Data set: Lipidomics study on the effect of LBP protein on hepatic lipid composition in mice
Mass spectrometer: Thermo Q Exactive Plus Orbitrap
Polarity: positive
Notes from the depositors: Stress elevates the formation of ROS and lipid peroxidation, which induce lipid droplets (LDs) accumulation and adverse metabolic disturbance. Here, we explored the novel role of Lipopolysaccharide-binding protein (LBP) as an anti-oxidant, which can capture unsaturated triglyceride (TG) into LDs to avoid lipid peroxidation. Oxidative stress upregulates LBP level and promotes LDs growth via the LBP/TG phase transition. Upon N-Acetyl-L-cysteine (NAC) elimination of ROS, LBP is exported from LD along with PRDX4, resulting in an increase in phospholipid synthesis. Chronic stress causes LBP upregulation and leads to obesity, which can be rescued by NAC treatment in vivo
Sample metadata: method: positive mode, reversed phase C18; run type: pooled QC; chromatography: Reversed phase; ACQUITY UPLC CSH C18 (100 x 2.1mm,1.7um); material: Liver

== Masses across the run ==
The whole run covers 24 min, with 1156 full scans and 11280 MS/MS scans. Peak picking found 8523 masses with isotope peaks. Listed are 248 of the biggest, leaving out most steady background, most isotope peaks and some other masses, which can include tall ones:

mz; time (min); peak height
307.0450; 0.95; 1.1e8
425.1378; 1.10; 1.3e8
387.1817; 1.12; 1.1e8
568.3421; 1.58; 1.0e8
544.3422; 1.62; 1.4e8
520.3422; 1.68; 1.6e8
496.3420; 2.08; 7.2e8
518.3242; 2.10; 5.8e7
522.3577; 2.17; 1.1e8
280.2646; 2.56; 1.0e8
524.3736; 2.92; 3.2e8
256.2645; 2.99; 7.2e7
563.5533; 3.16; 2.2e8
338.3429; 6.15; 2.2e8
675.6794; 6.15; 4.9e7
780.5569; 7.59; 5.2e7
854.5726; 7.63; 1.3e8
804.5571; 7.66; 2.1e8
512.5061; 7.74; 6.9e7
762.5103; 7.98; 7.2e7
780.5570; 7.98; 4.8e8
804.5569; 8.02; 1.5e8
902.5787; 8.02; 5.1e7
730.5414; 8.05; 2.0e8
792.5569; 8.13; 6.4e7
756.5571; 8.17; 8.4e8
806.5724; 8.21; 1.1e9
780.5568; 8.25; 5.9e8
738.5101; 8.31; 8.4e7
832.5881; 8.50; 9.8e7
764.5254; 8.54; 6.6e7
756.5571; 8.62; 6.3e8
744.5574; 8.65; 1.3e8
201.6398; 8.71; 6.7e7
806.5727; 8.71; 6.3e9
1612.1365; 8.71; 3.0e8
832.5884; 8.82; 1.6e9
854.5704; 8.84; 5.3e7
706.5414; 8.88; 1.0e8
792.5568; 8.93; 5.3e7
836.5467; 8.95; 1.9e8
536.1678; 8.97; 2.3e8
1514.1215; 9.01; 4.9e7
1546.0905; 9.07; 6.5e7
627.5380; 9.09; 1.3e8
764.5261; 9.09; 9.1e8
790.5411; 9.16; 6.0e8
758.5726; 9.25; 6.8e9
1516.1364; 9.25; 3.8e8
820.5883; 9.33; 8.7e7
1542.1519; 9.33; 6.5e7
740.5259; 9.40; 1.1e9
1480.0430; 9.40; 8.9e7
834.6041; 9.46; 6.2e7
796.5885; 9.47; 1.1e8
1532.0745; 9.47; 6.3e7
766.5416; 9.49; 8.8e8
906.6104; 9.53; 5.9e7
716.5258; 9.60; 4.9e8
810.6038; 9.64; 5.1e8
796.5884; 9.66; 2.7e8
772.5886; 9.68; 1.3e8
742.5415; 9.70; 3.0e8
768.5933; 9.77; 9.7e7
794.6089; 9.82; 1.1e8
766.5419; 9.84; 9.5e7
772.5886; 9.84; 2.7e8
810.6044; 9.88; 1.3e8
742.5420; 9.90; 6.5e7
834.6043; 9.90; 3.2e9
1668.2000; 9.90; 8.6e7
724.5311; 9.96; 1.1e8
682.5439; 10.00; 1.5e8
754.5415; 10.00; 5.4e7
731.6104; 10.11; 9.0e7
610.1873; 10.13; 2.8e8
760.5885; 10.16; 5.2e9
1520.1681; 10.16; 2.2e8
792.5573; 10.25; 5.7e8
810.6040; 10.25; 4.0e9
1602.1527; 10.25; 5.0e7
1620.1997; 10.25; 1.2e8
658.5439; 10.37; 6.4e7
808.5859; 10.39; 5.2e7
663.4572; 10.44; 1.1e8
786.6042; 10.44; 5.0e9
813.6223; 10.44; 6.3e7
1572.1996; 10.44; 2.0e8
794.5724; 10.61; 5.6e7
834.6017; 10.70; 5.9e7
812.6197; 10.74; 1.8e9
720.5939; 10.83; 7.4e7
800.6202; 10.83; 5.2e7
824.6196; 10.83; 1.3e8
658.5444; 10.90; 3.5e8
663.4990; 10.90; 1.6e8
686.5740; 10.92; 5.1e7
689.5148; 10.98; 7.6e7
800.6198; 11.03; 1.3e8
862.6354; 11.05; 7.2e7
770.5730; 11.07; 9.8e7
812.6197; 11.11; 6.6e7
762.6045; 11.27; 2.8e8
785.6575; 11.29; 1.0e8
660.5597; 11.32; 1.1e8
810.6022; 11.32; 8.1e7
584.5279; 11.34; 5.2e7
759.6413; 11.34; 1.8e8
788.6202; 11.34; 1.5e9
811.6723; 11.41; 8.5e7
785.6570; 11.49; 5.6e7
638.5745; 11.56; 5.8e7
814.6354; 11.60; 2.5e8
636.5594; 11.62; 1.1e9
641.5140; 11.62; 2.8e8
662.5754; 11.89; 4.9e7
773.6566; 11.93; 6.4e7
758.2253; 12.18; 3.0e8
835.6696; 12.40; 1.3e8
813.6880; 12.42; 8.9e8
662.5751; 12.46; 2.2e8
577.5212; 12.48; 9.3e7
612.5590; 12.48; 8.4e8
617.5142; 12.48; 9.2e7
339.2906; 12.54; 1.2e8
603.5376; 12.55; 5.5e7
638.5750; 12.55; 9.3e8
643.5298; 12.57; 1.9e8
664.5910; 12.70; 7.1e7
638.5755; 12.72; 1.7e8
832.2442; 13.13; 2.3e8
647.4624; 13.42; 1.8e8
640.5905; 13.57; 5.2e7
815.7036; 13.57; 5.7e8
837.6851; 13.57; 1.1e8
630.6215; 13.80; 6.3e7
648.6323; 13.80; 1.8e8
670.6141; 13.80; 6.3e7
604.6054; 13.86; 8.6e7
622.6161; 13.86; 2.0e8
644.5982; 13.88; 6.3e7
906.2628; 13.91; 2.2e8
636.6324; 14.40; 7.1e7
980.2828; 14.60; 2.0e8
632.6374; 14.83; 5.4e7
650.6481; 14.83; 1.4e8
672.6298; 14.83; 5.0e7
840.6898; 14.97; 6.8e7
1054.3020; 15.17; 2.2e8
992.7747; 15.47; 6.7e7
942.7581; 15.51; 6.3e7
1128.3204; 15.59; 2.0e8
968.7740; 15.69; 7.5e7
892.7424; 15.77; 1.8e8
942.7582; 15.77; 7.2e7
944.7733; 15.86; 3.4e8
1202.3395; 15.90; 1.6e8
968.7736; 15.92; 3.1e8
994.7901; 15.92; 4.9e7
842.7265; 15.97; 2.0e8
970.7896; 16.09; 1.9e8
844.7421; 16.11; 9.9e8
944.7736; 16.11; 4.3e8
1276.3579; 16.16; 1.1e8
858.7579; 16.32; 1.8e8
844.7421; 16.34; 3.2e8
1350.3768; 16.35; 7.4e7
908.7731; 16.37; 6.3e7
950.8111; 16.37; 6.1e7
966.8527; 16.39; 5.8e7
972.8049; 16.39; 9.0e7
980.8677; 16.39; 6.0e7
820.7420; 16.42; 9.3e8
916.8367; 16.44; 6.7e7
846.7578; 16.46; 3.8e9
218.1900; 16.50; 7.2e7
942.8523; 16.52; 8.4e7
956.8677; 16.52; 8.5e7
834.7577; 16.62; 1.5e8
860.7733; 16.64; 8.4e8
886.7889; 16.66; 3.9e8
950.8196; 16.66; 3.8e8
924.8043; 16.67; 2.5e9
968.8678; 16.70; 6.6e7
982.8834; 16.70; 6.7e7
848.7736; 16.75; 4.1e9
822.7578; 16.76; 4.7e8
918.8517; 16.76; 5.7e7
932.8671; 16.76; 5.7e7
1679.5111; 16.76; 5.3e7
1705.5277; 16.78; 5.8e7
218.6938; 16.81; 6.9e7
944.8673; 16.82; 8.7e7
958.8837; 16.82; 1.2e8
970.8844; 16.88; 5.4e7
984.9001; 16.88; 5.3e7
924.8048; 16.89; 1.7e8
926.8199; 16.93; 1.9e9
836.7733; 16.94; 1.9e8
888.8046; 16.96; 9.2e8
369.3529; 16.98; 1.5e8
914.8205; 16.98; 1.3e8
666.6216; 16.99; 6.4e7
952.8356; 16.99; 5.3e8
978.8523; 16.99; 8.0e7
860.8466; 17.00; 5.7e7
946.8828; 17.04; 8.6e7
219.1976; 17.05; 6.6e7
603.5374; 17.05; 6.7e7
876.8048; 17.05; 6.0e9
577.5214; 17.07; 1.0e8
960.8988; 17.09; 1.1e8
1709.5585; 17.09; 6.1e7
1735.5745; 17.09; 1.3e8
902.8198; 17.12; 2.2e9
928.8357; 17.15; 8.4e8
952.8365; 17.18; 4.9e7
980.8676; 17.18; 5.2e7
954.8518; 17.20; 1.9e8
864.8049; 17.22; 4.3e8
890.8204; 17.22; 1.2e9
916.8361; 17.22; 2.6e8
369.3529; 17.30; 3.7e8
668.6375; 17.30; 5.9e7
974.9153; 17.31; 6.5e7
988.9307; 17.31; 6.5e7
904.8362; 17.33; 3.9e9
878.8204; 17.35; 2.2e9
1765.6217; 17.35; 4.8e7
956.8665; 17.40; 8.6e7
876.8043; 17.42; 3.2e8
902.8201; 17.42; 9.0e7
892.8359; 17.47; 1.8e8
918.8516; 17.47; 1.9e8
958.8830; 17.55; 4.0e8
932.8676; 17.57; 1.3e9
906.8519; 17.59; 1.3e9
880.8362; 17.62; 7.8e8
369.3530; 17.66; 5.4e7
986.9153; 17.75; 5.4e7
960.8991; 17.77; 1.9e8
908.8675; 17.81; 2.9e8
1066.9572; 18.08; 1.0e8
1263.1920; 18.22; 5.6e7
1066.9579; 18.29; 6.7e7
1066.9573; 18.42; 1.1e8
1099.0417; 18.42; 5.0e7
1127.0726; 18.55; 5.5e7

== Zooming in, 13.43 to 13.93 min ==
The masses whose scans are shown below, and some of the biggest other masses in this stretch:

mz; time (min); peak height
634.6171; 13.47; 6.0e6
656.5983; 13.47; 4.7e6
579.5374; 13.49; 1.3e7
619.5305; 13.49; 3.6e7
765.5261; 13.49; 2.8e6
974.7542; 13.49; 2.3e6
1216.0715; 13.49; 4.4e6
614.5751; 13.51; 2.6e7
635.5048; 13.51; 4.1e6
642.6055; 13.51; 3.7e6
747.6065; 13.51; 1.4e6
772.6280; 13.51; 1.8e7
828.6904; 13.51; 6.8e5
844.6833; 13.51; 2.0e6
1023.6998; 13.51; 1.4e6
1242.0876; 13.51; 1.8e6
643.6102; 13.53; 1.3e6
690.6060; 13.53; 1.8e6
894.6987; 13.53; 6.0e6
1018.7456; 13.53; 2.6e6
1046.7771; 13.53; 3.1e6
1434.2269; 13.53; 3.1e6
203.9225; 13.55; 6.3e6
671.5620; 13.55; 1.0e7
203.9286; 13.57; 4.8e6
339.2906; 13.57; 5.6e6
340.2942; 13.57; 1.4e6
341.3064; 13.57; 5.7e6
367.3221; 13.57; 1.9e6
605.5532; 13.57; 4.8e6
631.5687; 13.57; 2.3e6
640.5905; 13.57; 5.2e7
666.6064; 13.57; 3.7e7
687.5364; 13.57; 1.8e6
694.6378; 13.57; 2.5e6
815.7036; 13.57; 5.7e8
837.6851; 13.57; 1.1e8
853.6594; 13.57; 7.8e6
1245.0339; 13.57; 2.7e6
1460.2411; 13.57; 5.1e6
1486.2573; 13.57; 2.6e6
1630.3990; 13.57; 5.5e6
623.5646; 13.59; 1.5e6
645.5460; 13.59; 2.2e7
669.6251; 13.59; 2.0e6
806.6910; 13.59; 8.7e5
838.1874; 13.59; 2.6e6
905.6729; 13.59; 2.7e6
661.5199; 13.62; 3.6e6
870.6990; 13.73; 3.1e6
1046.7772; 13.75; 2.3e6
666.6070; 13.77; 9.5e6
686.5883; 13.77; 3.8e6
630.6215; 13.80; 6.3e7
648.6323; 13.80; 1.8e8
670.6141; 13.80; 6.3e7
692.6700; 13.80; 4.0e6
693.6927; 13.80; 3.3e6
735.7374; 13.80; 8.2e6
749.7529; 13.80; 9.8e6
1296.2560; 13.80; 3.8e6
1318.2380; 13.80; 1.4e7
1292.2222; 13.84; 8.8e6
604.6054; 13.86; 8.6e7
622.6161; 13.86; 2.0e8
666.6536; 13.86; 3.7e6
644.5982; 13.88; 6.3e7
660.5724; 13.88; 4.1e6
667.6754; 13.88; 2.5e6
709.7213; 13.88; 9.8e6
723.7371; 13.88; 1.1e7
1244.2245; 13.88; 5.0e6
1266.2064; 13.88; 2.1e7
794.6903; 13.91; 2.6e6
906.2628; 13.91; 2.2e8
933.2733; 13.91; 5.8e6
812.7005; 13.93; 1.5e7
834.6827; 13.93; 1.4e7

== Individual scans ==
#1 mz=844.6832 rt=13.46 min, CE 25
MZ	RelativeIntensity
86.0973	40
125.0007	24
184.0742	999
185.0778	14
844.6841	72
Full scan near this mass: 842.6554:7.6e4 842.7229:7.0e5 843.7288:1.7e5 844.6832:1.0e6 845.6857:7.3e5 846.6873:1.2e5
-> C48H95NO8P+; most likely C48H94NO8P as [M+H]+. No structure assigned. Class: Glycerophospholipids.
Assigned peaks:
844.6841 = C48H95NO8P+ (precursor)
184.0742 = C5H15NO4P+

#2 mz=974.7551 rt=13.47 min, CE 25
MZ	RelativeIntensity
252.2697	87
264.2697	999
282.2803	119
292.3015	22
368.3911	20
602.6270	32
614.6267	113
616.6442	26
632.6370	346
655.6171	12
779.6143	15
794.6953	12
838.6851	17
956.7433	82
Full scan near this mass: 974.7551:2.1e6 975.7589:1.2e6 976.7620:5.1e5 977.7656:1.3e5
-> C54H103NO13, seen as [M+H]+: Hex2Cer 18:1;O2/24:0. Double-bond positions are not determined. Class: dihexosylceramide.
Assigned peaks:
794.6953 = C48H92NO7+
602.6270 = C41H80NO+
264.2697 = C18H34N+
252.2697 = C17H34N+

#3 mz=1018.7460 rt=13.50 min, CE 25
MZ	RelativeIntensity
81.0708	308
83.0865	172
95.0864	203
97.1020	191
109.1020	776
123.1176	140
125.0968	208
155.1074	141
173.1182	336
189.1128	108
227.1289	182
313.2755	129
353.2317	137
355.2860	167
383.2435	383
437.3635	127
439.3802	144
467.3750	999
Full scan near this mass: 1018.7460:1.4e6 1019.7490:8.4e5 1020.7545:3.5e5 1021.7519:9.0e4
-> Fragments with one fitting formula: 125.0968 C8H13O+, 123.1176 C9H15+, 109.1020 C8H13+, 97.1020 C7H13+, 95.0864 C7H11+, 83.0865 C6H11+, 81.0708 C6H9+.

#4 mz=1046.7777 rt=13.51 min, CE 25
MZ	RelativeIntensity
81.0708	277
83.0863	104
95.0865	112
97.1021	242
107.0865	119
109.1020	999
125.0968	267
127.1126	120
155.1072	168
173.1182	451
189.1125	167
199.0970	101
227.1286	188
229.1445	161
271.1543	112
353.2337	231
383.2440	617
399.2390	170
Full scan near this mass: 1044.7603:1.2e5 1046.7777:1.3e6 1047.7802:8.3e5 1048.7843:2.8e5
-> Fragments with one fitting formula: 127.1126 C8H15O+, 125.0968 C8H13O+, 109.1020 C8H13+, 107.0865 C8H11+, 97.1021 C7H13+, 95.0865 C7H11+, 83.0863 C6H11+, 81.0708 C6H9+.

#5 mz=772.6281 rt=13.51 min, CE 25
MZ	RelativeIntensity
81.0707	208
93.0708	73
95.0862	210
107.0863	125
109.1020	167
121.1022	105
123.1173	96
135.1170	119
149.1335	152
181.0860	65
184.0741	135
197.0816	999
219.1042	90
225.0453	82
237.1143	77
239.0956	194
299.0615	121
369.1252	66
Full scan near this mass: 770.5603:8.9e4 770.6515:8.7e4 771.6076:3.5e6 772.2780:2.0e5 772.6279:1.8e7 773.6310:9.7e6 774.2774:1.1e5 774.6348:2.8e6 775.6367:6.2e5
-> Tentative composition C51H82NO4+.
Assigned peaks:
239.0956 = C15H13NO2+•
237.1143 = C13H17O4+
219.1042 = C13H15O3+
197.0816 = C10H13O4+
149.1335 = C11H17+
135.1170 = C10H15+
123.1173 = C9H15+
109.1020 = C8H13+
107.0863 = C8H11+
95.0862 = C7H11+
93.0708 = C7H9+
81.0707 = C6H9+
Chance of each structure for C51H78O4 [M+NH4]+:
0.17 C=CCC(C)=CCCC(C)=CCCC(C)=CCCC(C)=CCCC(C)=CCCC(C)=CCCC(C)=CCCC(C)=CCc1c(C)c(O)c(OC)c(OC)c1O (in silico)
0.83 none of these

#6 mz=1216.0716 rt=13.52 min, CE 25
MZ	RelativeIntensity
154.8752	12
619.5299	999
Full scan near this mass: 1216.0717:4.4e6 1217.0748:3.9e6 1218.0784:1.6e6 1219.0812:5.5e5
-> The ion is C74H144NaO10+. This ion alone may not settle the call. Some main peaks are unassigned, so the spectrum may be mixed.

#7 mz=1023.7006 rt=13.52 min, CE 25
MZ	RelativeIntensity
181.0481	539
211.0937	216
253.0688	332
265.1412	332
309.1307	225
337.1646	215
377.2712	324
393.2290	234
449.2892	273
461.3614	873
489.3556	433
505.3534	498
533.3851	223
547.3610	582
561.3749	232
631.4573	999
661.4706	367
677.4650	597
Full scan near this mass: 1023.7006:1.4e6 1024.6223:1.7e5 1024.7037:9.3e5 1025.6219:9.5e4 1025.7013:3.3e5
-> Not annotated.

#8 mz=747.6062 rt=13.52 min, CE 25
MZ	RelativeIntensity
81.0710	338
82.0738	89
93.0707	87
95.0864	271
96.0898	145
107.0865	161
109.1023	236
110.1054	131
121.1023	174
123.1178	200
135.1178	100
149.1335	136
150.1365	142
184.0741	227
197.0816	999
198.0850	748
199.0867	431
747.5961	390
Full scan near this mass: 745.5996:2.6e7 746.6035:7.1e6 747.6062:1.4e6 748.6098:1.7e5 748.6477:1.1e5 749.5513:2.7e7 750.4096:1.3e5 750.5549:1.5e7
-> Fragments with one fitting formula: 149.1335 C11H17+, 135.1178 C10H15+, 123.1178 C9H15+, 109.1023 C8H13+, 107.0865 C8H11+, 95.0864 C7H11+, 93.0707 C7H9+, 81.0710 C6H9+.

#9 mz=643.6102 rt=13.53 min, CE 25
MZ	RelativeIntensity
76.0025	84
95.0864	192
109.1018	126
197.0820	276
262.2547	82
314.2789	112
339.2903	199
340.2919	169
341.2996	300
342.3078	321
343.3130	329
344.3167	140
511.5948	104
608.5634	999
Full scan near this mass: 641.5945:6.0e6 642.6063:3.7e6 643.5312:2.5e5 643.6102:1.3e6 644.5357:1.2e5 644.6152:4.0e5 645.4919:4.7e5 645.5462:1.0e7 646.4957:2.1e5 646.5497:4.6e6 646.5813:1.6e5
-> Fragments with one fitting formula: 109.1018 C8H13+, 95.0864 C7H11+.

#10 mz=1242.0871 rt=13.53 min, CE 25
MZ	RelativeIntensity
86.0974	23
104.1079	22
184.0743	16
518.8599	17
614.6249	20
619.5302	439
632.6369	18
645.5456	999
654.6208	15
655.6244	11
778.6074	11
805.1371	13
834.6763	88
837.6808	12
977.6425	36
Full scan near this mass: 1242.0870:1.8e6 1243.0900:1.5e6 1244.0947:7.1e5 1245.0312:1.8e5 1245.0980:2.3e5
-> Tentative composition C78H145O10+. This ion alone may not settle the call. Some main peaks are unassigned, so the spectrum may be mixed.

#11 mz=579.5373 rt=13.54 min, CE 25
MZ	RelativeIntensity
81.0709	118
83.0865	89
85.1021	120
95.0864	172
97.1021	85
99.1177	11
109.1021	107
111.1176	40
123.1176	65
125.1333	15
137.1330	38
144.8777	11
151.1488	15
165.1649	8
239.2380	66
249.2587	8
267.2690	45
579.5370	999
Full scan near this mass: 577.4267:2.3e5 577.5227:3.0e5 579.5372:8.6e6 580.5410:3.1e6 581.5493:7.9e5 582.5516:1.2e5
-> The ion is C37H71O4+. Class: Glycerolipids.
Assigned peaks:
579.5370 = C37H71O4+ (precursor)
249.2587 = C18H33+
239.2380 = C16H31O+
165.1649 = C12H21+
151.1488 = C11H19+
137.1330 = C10H17+
125.1333 = C9H17+
123.1176 = C9H15+
111.1176 = C8H15+
109.1021 = C8H13+
99.1177 = C7H15+
97.1021 = C7H13+
95.0864 = C7H11+
85.1021 = C6H13+
83.0865 = C6H11+
81.0709 = C6H9+

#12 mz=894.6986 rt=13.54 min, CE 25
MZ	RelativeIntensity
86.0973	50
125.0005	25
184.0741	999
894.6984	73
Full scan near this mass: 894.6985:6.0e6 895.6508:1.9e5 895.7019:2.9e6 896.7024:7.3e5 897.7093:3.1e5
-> C52H97NO8P+; most likely C52H96NO8P as [M+H]+. No structure assigned. Class: Glycerophospholipids.
Assigned peaks:
894.6984 = C52H97NO8P+ (precursor)
184.0741 = C5H15NO4P+
86.0973 = C5H12N+

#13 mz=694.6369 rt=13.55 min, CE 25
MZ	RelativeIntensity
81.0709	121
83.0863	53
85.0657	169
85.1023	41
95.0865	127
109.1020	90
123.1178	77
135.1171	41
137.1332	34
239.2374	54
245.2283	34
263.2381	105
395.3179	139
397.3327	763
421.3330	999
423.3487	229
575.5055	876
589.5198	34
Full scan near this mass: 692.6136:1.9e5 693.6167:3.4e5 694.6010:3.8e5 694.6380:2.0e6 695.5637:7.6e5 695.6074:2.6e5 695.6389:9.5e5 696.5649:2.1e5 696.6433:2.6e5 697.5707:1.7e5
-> Tentative composition C43H84NO5+. Some main peaks are unassigned, so the spectrum may be mixed.

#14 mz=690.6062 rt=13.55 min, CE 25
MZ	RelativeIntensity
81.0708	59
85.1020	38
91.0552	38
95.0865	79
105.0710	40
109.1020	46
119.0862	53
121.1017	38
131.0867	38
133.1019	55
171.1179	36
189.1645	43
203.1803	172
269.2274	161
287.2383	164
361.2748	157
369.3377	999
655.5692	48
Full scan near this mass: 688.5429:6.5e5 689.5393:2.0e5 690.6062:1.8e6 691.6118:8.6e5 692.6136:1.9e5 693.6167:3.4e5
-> The ion is C43H80NO5+.

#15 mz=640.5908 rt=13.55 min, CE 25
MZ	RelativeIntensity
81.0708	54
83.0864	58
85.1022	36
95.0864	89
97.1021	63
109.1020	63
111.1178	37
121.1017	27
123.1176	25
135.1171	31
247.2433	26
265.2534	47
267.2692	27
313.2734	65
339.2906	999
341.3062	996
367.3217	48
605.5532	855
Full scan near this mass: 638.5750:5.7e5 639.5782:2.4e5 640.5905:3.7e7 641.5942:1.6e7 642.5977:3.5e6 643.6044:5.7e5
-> Fragments are those of a diacylglycerol. Mass fits DG 18:0_18:1, C39H74O5, as [M+NH4]+.
Assigned peaks:
605.5532 = C39H73O4+ (H2O + NH3 lost)
109.1020 = C8H13+
97.1021 = C7H13+
95.0864 = C7H11+
83.0864 = C6H11+
81.0708 = C6H9+

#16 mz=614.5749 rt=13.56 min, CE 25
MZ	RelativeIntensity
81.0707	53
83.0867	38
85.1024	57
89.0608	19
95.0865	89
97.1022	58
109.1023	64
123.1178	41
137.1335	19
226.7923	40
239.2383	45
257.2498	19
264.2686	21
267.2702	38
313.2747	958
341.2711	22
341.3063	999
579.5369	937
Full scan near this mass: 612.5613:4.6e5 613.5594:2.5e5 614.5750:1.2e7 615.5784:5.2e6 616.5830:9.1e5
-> Lipid: DG 16:0_18:0 (C37H72O5, [M+NH4]+). Branching and the place of the chain on the backbone are not determined.
Assigned peaks:
239.2383 = C16H31O+
123.1178 = C9H15+
109.1023 = C8H13+
97.1022 = C7H13+
95.0865 = C7H11+
85.1024 = C6H13+
81.0707 = C6H9+

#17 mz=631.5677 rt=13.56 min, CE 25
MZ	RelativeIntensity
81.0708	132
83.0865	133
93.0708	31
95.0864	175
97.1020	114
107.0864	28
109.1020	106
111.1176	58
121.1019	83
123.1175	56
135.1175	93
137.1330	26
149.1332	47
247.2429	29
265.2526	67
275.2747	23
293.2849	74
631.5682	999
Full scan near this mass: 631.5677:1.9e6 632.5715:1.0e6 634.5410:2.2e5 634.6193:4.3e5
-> The ion is C41H75O4+. Class: Glycerolipids.
Assigned peaks:
631.5682 = C41H75O4+ (precursor)
275.2747 = C20H35+
149.1332 = C11H17+
137.1330 = C10H17+
135.1175 = C10H15+
123.1175 = C9H15+
111.1176 = C8H15+
109.1020 = C8H13+
107.0864 = C8H11+
97.1020 = C7H13+
95.0864 = C7H11+
93.0708 = C7H9+
83.0865 = C6H11+
81.0708 = C6H9+

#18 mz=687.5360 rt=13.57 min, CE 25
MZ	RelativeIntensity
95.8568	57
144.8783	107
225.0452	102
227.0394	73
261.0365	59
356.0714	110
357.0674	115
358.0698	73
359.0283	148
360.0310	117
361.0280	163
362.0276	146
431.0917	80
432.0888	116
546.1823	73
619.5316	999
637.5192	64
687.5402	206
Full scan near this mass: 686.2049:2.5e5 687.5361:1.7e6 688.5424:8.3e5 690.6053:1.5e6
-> The ion is C41H76KO5+. This ion alone may not settle the call.

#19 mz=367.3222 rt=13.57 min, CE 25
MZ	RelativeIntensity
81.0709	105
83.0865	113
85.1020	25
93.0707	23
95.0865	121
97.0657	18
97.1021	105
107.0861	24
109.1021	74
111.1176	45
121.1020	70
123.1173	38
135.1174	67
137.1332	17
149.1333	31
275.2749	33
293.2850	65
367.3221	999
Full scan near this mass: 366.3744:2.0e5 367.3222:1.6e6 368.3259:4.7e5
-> The ion is C23H43O3+. Class: Glycerolipids.
Assigned peaks:
367.3221 = C23H43O3+ (precursor)
275.2749 = C20H35+ (C3H8O3 lost)
149.1333 = C11H17+
137.1332 = C10H17+
135.1174 = C10H15+
123.1173 = C9H15+
111.1176 = C8H15+
109.1021 = C8H13+
107.0861 = C8H11+
97.1021 = C7H13+
97.0657 = C6H9O+
95.0865 = C7H11+
93.0707 = C7H9+
85.1020 = C6H13+
83.0865 = C6H11+
81.0709 = C6H9+

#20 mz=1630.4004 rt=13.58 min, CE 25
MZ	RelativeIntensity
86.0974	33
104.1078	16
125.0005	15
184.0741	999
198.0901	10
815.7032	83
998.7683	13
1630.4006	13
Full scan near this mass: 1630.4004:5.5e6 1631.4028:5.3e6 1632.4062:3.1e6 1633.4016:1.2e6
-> Probably SM 42:1;O2, C47H95N2O6P, as [2M+H]+. This ion alone may not settle the call.

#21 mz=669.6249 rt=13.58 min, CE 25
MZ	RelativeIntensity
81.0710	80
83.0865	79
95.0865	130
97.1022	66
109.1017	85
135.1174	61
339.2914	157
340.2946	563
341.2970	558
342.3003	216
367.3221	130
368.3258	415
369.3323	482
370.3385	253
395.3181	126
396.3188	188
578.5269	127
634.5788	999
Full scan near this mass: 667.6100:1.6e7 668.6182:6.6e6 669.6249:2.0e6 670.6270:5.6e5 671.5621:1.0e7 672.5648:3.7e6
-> Fragments with one fitting formula: 135.1174 C10H15+, 109.1017 C8H13+, 97.1022 C7H13+, 95.0865 C7H11+, 83.0865 C6H11+, 81.0710 C6H9+.

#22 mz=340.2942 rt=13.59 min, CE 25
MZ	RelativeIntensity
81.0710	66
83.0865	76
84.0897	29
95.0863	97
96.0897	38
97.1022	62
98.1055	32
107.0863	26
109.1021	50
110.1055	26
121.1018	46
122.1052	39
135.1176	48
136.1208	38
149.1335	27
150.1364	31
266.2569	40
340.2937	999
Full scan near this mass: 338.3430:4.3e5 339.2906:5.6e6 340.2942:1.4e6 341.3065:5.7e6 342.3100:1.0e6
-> [M+H-H2O]+ of MG 18:1, C21H40O4. What was isolated is the M+1 isotope of that ion.

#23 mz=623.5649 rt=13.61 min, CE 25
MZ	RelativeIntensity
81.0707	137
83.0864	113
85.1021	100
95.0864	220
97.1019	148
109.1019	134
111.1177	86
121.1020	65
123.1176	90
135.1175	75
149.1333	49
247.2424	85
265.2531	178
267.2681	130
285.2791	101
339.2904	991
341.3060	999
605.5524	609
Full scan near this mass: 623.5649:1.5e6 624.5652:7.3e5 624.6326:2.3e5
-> Comes out with scan 15, and the two masses fit one molecule, C39H74O5, as [M+NH4]+ there and [M+H]+ here. So this ion is probably C39H75O5+.

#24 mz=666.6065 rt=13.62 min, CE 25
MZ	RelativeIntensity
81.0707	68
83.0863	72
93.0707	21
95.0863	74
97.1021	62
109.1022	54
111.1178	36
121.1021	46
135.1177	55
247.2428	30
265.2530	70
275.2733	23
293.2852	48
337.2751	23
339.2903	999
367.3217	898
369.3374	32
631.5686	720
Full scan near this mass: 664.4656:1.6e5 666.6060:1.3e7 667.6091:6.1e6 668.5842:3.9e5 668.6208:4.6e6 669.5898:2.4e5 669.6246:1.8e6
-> Appears at about the same time as scan 18, and the two masses fit one molecule, C41H76O5, as [M+K]+ there and [M+NH4]+ here. Lipid: DG 18:1_20:1 (C41H76O5, [M+NH4]+). Chain lengths come from the fragments; sn-positions and double-bond positions are open.
Assigned peaks:
631.5686 = C41H75O4+ (H2O + NH3 lost)
293.2852 = C20H37O+
135.1177 = C10H15+
109.1022 = C8H13+
97.1021 = C7H13+
95.0863 = C7H11+
83.0863 = C6H11+
81.0707 = C6H9+

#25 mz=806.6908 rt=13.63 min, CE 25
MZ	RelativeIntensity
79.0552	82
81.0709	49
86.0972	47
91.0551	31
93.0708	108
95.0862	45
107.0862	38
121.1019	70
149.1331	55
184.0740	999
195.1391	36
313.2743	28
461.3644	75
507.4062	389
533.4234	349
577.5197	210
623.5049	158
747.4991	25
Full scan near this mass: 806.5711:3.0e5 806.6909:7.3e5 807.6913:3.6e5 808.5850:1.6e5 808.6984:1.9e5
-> Fragments with one fitting formula: 149.1331 C11H17+, 93.0708 C7H9+, 79.0552 C6H7+.

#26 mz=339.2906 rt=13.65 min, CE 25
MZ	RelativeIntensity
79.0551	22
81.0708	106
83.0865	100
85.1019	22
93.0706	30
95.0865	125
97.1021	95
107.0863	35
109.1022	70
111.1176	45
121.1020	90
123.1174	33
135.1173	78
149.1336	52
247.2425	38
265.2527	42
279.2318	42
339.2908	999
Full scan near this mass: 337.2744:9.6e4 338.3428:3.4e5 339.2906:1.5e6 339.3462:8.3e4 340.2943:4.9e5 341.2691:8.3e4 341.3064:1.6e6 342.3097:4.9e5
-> The ion is C21H39O3+. Class: Glycerolipids. May be an in-source fragment.
Assigned peaks:
339.2908 = C21H39O3+ (precursor)
149.1336 = C11H17+
135.1173 = C10H15+
123.1174 = C9H15+
111.1176 = C8H15+
109.1022 = C8H13+
107.0863 = C8H11+
97.1021 = C7H13+
95.0865 = C7H11+
93.0706 = C7H9+
85.1019 = C6H13+
83.0865 = C6H11+
81.0708 = C6H9+
79.0551 = C6H7+

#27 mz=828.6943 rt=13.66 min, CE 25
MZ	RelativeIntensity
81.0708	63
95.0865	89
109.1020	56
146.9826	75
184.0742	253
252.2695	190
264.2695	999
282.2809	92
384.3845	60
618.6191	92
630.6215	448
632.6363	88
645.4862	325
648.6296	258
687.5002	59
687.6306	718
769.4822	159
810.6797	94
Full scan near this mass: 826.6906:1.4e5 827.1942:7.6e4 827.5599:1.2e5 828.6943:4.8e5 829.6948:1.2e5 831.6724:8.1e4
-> The ion is C48H94NO9+.

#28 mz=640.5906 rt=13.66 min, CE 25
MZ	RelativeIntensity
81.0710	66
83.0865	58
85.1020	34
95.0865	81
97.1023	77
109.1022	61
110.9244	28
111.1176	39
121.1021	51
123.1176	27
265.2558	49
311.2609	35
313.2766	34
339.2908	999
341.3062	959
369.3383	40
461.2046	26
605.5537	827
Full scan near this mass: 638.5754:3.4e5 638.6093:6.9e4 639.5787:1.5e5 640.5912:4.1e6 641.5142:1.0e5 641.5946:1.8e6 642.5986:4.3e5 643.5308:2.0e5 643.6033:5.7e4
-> [M+NH4]+ of DG 18:0_18:1, C39H74O5 (rule-based lipid annotation).
Assigned peaks:
605.5537 = C39H73O4+ (H2O + NH3 lost)
369.3383 = C23H45O3+
339.2908 = C21H39O3+
265.2558 = C18H33O+
109.1022 = C8H13+
97.1023 = C7H13+
95.0865 = C7H11+
83.0865 = C6H11+
81.0710 = C6H9+

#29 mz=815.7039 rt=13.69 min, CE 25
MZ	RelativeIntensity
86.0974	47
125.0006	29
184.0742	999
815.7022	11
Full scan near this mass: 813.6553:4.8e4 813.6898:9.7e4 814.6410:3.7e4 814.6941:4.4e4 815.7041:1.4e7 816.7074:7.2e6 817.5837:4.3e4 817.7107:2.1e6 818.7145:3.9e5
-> Elutes with scan 20, and together they fit one molecule, C47H95N2O6P, as [2M+H]+ there and [M+H]+ here. [M+H]+ of SM 42:1;O2, C47H95N2O6P.
Assigned peaks:
815.7022 = C47H96N2O6P+ (precursor)
184.0742 = C5H15NO4P+
86.0974 = C5H12N+

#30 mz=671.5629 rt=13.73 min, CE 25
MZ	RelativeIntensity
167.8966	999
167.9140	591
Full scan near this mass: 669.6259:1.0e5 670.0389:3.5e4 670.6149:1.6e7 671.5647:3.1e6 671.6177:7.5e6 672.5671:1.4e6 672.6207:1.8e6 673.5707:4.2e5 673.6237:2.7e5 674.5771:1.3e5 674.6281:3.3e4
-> Elutes with scan 24, and the two masses fit one molecule, C41H76O5, as [M+NH4]+ there and [M+Na]+ here. The ion is then C41H76NaO5+.

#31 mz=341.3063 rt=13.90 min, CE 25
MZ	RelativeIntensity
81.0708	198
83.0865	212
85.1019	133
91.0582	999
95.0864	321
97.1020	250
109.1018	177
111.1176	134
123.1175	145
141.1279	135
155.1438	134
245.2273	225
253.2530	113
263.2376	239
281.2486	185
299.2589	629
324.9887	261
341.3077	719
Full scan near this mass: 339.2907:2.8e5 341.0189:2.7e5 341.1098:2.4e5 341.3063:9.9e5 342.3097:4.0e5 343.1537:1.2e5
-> C21H41O3+; most likely C21H40O3 as [M+H]+. No structure assigned.

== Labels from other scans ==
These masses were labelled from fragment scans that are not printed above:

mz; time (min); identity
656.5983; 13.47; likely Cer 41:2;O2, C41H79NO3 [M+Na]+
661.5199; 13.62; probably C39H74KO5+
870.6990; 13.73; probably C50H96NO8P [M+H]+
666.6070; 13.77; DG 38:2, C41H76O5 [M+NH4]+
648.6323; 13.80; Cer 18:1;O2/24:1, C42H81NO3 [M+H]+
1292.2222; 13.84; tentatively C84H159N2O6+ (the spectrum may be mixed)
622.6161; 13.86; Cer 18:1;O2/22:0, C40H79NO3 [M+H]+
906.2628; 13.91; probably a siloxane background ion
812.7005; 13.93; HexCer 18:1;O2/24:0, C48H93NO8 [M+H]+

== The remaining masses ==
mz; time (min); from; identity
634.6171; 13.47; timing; probably [M+H]+ of the molecule that gives 656.5983 (likely Cer 41:2;O2)
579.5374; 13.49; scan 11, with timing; probably [M+H-H2O]+ of the molecule that gives 614.5751 (DG 16:0_18:0)
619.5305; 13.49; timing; probably [M+Na]+ of the molecule that gives 614.5751 (DG 16:0_18:0)
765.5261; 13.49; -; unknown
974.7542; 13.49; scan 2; putatively Hex2Cer 18:1;O2/24:0, C54H103NO13 [M+H]+
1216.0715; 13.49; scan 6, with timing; probably [2M+Na]+ of the molecule that gives 614.5751 (DG 16:0_18:0)
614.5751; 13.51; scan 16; DG 16:0_18:0, C37H72O5 [M+NH4]+
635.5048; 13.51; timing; probably [M+K]+ of the molecule that gives 614.5751 (DG 16:0_18:0)
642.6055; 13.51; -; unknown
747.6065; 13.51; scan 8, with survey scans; probably an isotope peak of 744.5963
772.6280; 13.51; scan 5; tentatively C51H82NO4+
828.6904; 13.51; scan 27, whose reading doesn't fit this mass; unknown
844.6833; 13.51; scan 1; probably C48H94NO8P [M+H]+
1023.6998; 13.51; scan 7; unknown
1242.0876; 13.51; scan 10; tentatively C78H145O10+ (the spectrum may be mixed)
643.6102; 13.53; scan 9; unknown
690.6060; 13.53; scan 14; probably C43H80NO5+
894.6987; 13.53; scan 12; probably C52H96NO8P [M+H]+
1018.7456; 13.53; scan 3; unknown
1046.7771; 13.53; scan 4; unknown
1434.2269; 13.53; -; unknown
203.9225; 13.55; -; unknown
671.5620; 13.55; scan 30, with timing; probably [M+Na]+ of the molecule that gives 666.6064 (DG 18:1_20:1)
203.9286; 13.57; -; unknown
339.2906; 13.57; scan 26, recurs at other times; C21H39O3+ (perhaps background, or a peak's tail)
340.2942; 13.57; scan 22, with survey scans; probably an isotope peak of 339.2906
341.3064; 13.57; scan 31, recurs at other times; probably C21H40O3 [M+H]+ (perhaps background, or a peak's tail)
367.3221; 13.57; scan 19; C23H43O3+
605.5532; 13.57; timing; probably [M+H-H2O]+ of the molecule that gives 640.5905 (DG 18:0_18:1)
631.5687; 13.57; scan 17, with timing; probably [M+H-H2O]+ of the molecule that gives 666.6064 (DG 18:1_20:1)
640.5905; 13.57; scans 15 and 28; DG 18:0_18:1, C39H74O5 [M+NH4]+
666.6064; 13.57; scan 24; DG 18:1_20:1, C41H76O5 [M+NH4]+
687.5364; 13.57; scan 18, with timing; probably [M+K]+ of the molecule that gives 666.6064 (DG 18:1_20:1)
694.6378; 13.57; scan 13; tentatively C43H84NO5+ (the spectrum may be mixed)
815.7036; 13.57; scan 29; SM 42:1;O2, C47H95N2O6P [M+H]+
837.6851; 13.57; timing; probably [M+Na]+ of the molecule that gives 815.7036 (SM 42:1;O2)
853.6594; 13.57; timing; probably [M+K]+ of the molecule that gives 815.7036 (SM 42:1;O2)
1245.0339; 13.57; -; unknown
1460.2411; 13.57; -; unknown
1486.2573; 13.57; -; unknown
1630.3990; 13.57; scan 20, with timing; probably [2M+H]+ of the molecule that gives 815.7036 (SM 42:1;O2)
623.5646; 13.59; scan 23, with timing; probably [M+H]+ of the molecule that gives 640.5905 (DG 18:0_18:1)
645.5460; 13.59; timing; probably [M+Na]+ of the molecule that gives 640.5905 (DG 18:0_18:1)
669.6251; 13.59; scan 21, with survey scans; probably an isotope peak of 666.6064
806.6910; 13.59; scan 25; unknown
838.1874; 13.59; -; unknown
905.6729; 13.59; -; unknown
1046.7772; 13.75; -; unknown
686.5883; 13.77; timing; probably [M+K]+ of the molecule that gives 648.6323 (Cer 18:1;O2/24:1)
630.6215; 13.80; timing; probably [M+H-H2O]+ of the molecule that gives 648.6323 (Cer 18:1;O2/24:1)
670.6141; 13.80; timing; probably [M+Na]+ of the molecule that gives 648.6323 (Cer 18:1;O2/24:1)
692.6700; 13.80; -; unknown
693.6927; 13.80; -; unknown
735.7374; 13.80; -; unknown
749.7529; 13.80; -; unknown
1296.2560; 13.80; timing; probably [2M+H]+ of the molecule that gives 648.6323 (Cer 18:1;O2/24:1)
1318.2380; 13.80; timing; probably [2M+Na]+ of the molecule that gives 648.6323 (Cer 18:1;O2/24:1)
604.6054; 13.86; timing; probably [M+H-H2O]+ of the molecule that gives 622.6161 (Cer 18:1;O2/22:0)
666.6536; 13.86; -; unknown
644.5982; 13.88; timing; probably [M+Na]+ of the molecule that gives 622.6161 (Cer 18:1;O2/22:0)
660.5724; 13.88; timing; probably [M+K]+ of the molecule that gives 622.6161 (Cer 18:1;O2/22:0)
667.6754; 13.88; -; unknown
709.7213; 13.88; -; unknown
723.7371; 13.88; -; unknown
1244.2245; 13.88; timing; probably [2M+H]+ of the molecule that gives 622.6161 (Cer 18:1;O2/22:0)
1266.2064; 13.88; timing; probably [2M+Na]+ of the molecule that gives 622.6161 (Cer 18:1;O2/22:0)
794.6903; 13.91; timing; probably [M+H-H2O]+ of the molecule that gives 812.7005 (HexCer 18:1;O2/24:0)
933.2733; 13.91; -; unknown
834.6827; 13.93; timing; probably [M+Na]+ of the molecule that gives 812.7005 (HexCer 18:1;O2/24:0)

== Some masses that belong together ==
- At 13.47 min, 2 masses probably come from one molecule, likely Cer 41:2;O2 (C41H79NO3): 656.5983 [M+Na]+ and 634.6171 [M+H]+.
- At 13.51 min, 5 masses probably come from one molecule, DG 16:0_18:0 (C37H72O5): 614.5751 [M+NH4]+, 619.5305 [M+Na]+, 635.5048 [M+K]+, 579.5374 [M+H-H2O]+ and 1216.0715 [2M+Na]+.
- At 13.57 min, 4 masses probably come from one molecule, SM 42:1;O2 (C47H95N2O6P): 815.7036 [M+H]+, 837.6851 [M+Na]+, 853.6594 [M+K]+ and 1630.3990 [2M+H]+.
- At 13.57 min, 4 masses probably come from one molecule, DG 18:0_18:1 (C39H74O5): 640.5905 [M+NH4]+, 623.5646 [M+H]+, 645.5460 [M+Na]+ and 605.5532 [M+H-H2O]+.
- At 13.57 min, 4 masses probably come from one molecule, DG 18:1_20:1 (C41H76O5): 666.6064 [M+NH4]+, 671.5620 [M+Na]+, 687.5364 [M+K]+ and 631.5687 [M+H-H2O]+.
- At 13.80 min, 6 masses probably come from one molecule, Cer 18:1;O2/24:1 (C42H81NO3): 648.6323 [M+H]+, 670.6141 [M+Na]+, 686.5883 [M+K]+, 630.6215 [M+H-H2O]+, 1296.2560 [2M+H]+ and 1318.2380 [2M+Na]+.
- At 13.86 min, 6 masses probably come from one molecule, Cer 18:1;O2/22:0 (C40H79NO3): 622.6161 [M+H]+, 644.5982 [M+Na]+, 660.5724 [M+K]+, 604.6054 [M+H-H2O]+, 1244.2245 [2M+H]+ and 1266.2064 [2M+Na]+.
- At 13.93 min, 3 masses probably come from one molecule, HexCer 18:1;O2/24:0 (C48H93NO8): 812.7005 [M+H]+, 834.6827 [M+Na]+ and 794.6903 [M+H-H2O]+.